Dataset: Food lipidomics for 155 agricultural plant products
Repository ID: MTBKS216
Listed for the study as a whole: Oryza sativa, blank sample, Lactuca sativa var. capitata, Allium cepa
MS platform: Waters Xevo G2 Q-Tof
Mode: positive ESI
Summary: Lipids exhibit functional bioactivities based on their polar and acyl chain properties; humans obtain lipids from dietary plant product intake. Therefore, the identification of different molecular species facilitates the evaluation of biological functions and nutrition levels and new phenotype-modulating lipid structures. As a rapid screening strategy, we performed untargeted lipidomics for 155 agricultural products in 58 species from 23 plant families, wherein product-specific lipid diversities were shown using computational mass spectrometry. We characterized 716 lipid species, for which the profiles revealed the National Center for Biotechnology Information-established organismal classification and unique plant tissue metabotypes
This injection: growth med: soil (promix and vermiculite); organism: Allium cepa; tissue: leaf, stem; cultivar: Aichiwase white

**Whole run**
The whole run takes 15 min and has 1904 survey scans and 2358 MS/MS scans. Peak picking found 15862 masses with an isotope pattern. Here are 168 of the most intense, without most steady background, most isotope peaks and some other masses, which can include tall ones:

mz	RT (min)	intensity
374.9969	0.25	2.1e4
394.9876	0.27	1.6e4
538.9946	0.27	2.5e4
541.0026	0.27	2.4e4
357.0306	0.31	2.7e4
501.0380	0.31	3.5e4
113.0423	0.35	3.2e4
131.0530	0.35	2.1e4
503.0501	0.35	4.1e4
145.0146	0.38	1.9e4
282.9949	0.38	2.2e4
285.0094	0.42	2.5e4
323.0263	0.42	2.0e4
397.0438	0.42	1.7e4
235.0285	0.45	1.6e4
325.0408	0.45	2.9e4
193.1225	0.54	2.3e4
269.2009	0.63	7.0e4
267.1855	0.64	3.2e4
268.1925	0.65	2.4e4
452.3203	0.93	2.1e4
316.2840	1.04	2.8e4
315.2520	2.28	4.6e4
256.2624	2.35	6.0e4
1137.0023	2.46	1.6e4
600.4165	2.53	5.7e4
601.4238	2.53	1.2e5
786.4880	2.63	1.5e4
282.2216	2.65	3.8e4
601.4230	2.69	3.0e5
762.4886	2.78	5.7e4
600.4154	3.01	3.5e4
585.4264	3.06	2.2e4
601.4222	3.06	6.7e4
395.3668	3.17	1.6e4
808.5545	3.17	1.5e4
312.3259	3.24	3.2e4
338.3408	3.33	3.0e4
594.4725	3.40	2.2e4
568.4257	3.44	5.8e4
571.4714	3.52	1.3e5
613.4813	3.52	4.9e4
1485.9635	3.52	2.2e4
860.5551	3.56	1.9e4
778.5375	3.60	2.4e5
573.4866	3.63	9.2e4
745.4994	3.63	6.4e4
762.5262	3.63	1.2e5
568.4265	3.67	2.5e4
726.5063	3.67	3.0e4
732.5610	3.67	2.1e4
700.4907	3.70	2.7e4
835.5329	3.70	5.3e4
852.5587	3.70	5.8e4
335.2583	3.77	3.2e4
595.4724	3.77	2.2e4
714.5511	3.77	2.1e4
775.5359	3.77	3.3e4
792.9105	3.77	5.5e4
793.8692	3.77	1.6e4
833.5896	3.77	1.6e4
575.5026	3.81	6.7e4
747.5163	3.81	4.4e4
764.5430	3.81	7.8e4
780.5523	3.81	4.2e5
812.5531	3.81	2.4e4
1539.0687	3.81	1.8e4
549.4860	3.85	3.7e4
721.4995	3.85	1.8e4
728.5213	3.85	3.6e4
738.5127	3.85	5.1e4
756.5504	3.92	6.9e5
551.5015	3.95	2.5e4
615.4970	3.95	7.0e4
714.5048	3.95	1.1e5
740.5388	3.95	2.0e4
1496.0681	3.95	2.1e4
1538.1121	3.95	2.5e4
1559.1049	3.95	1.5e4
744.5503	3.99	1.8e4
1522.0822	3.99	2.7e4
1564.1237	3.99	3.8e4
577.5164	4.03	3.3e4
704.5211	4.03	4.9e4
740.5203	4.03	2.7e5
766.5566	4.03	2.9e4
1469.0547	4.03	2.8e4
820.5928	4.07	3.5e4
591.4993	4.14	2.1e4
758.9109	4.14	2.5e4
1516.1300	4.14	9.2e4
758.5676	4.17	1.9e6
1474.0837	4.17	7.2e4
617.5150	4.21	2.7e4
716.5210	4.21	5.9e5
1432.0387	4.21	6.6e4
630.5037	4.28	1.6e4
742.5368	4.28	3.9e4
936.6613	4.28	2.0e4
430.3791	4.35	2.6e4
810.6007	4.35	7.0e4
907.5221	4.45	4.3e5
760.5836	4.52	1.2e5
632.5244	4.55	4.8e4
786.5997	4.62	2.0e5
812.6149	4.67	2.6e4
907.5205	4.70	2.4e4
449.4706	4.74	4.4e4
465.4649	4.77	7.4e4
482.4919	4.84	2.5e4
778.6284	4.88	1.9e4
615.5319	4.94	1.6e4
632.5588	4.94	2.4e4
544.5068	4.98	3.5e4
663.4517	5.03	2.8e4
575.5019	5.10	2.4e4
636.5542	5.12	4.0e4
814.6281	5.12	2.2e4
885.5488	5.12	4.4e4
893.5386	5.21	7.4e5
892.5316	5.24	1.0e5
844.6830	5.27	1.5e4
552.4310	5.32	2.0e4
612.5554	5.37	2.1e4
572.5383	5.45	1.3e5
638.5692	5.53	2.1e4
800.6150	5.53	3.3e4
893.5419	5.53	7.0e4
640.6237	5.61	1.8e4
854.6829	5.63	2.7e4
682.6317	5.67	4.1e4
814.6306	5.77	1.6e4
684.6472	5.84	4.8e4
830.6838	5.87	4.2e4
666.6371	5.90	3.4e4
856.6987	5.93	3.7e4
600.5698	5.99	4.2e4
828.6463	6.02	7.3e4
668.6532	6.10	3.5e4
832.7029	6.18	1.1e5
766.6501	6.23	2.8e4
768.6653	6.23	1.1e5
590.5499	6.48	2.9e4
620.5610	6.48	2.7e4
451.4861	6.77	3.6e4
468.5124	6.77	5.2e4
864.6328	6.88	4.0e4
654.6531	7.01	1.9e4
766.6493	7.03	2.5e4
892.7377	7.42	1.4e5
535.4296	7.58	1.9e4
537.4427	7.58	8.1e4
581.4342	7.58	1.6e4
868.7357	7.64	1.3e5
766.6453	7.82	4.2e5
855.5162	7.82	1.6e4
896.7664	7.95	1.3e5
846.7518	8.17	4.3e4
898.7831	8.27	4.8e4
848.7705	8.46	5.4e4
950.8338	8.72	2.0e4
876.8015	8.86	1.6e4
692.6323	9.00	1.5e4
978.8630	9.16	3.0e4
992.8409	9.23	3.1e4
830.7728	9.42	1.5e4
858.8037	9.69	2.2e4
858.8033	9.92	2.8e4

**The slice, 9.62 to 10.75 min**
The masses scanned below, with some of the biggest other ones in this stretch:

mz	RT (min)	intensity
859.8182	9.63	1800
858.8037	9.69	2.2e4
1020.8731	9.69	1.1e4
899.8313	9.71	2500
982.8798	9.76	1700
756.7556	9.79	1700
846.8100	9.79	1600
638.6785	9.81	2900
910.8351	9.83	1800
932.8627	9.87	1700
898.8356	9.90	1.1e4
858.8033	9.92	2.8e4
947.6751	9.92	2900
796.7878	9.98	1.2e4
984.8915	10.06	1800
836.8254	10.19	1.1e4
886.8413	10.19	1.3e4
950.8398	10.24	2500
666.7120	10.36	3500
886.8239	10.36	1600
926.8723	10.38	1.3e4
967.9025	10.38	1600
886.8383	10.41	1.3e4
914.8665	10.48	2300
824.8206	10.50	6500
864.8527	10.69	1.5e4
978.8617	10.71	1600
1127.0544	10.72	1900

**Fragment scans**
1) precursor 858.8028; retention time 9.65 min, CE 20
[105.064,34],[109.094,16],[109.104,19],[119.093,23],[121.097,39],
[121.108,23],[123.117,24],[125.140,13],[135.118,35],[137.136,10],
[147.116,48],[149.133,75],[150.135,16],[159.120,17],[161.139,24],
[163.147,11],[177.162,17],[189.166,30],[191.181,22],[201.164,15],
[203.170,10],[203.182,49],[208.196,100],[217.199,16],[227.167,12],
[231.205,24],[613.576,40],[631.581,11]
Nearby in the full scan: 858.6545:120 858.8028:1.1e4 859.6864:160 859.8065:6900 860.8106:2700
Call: Small ions: 161.139 C6H17N4O+, 149.133 C11H17+, 135.118 C10H15+, 123.117 C9H15+, 121.097 C4H13N2O2+.

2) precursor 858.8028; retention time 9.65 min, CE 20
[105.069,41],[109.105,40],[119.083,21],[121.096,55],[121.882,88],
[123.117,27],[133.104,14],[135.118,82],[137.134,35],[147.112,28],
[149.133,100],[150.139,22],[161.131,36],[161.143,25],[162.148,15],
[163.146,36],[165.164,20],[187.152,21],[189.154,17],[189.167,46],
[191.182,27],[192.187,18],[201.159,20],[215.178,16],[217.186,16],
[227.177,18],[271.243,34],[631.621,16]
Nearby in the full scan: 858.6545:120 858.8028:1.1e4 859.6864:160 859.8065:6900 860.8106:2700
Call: Small ions: 149.133 C11H17+, 147.112 C6H15N2O2+, 135.118 C10H15+, 123.117 C9H15+, 121.096 C4H13N2O2+.

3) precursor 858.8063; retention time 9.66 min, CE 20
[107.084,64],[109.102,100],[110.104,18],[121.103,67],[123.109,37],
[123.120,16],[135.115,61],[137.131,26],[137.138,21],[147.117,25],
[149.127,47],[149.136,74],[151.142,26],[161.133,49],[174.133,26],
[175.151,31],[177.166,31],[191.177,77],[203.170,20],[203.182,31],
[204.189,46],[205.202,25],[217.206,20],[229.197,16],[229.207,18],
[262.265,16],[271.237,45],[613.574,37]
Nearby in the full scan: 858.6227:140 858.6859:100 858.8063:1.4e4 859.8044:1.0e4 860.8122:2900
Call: Small ions: 161.133 C12H17+, 149.127 C6H17N2O2+, 147.117 C11H15+, 109.102 C8H13+.

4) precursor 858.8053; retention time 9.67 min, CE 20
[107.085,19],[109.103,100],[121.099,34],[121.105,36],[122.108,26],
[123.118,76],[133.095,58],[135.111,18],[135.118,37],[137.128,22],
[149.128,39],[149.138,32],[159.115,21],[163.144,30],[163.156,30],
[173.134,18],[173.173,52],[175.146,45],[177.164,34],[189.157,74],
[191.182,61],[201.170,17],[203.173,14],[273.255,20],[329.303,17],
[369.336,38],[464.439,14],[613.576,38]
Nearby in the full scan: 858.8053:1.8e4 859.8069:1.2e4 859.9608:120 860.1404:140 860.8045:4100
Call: Small ions: 163.156 C6H19N4O+, 163.144 C7H19N2O2+, 135.118 C10H15+, 123.118 C9H15+, 107.085 C8H11+.

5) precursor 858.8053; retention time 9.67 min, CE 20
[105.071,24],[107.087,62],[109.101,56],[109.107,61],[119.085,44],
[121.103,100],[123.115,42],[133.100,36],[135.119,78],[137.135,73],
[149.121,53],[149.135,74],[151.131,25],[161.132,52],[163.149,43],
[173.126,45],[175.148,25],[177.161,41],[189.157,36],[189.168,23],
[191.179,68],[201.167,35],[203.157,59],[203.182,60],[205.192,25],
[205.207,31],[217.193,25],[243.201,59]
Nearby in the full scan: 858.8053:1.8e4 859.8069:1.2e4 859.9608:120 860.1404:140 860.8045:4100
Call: Small ions: 163.149 C12H19+, 105.071 C8H9+.

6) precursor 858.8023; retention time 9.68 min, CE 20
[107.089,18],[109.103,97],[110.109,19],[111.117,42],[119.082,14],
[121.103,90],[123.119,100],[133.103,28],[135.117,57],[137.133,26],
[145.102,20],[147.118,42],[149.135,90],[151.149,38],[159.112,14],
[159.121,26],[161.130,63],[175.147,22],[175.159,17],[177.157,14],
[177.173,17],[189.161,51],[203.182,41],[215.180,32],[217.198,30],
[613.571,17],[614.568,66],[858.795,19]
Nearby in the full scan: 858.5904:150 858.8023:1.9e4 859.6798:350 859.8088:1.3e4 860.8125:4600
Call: Small ions: 151.149 C11H19+, 145.102 C11H13+, 137.133 C10H17+, 135.117 C10H15+, 111.117 C8H15+.

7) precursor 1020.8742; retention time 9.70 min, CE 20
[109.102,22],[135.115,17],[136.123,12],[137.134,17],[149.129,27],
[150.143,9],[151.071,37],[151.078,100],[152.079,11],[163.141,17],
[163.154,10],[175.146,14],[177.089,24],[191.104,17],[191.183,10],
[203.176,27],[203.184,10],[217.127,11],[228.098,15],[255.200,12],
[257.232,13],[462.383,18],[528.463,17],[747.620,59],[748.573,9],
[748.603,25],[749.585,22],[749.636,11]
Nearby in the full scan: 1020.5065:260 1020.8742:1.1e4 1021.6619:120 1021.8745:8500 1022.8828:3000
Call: Small ions: 163.154 C6H19N4O+, 109.102 C8H13+.

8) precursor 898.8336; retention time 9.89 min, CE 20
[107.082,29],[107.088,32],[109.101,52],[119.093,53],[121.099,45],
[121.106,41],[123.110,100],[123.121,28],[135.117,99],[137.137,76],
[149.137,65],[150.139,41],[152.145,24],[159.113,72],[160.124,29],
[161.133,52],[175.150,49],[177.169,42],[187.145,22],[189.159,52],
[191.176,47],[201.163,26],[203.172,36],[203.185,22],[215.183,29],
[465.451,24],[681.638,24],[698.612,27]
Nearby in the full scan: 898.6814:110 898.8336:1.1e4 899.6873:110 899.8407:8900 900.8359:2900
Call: Small ions: 161.133 C12H17+, 152.145 C10H18N+, 135.117 C10H15+.

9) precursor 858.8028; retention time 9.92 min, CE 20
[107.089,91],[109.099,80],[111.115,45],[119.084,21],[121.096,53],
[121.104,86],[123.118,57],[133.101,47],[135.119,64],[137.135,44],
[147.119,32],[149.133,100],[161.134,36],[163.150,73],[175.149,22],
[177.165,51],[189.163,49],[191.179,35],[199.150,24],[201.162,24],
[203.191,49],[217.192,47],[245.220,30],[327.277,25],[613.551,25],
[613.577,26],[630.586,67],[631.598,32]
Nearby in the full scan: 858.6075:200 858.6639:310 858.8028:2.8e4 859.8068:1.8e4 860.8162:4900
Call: Best ion formula, uncertain: C59H104NO2+. This scan alone may not settle the call. Some main peaks are unassigned, so the spectrum may be mixed.

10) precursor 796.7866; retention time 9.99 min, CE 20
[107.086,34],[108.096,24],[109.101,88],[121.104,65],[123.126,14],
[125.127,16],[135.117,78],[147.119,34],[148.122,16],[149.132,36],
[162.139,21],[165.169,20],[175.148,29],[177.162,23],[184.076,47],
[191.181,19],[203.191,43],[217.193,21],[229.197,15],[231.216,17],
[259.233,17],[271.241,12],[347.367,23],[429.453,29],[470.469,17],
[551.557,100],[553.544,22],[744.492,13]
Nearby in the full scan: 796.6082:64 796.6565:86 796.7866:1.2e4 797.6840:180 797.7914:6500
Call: Small ions: 135.117 C10H15+, 107.086 C8H11+.

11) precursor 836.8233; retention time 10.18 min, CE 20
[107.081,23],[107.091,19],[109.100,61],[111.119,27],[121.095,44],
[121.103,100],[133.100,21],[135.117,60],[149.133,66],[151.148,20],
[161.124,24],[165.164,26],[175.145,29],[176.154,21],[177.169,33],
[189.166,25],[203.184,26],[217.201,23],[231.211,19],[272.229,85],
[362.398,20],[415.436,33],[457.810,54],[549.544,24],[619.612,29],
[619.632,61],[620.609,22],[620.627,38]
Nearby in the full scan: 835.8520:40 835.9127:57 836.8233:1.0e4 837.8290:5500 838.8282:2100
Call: Small ions: 165.164 C12H21+, 149.133 C11H17+, 135.117 C10H15+.

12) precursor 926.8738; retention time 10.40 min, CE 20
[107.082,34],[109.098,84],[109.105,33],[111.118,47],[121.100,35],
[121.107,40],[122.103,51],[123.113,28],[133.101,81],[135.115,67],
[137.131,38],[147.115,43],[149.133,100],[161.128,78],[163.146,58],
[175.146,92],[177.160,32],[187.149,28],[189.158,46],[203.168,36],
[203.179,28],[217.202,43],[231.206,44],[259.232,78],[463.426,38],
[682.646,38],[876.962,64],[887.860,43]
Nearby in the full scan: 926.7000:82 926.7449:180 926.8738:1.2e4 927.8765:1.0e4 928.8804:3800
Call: Small ions: 149.133 C11H17+, 133.101 C10H13+, 111.118 C8H15+.

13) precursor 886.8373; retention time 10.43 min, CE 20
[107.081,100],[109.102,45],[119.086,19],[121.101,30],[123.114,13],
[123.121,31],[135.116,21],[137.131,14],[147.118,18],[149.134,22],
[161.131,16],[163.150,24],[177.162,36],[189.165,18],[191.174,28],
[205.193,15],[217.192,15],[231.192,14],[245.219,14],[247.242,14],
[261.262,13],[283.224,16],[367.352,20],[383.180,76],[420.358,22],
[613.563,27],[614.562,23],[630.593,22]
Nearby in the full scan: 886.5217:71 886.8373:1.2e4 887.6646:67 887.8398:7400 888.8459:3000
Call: Small ions: 149.134 C11H17+, 121.101 C9H13+, 119.086 C9H11+, 109.102 C8H13+, 107.081 C3H11N2O2+.

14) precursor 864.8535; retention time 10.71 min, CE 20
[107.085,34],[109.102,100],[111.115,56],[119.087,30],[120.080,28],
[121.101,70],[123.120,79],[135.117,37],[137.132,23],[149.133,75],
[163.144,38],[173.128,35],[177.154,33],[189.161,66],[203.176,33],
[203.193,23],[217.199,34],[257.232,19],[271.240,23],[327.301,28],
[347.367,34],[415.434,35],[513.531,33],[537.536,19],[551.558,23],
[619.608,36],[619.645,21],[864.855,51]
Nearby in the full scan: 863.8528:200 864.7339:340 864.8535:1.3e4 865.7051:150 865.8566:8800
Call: Small ions: 163.144 C7H19N2O2+, 149.133 C11H17+, 135.117 C10H15+, 109.102 C8H13+.

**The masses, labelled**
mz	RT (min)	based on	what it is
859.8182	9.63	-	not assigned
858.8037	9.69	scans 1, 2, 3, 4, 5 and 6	not assigned
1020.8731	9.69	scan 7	not assigned
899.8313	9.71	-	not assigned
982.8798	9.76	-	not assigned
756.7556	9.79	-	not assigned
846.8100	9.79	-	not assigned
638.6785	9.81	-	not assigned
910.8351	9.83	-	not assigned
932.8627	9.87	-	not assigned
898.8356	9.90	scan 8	not assigned
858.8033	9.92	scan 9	tentatively C59H104NO2+ (the spectrum may be mixed)
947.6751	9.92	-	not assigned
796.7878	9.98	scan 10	not assigned
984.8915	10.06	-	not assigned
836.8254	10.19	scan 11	not assigned
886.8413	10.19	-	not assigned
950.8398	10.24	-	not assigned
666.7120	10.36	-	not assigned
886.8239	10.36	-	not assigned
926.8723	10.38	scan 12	not assigned
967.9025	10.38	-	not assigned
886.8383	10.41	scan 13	not assigned
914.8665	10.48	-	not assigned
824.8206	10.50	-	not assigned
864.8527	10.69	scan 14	not assigned
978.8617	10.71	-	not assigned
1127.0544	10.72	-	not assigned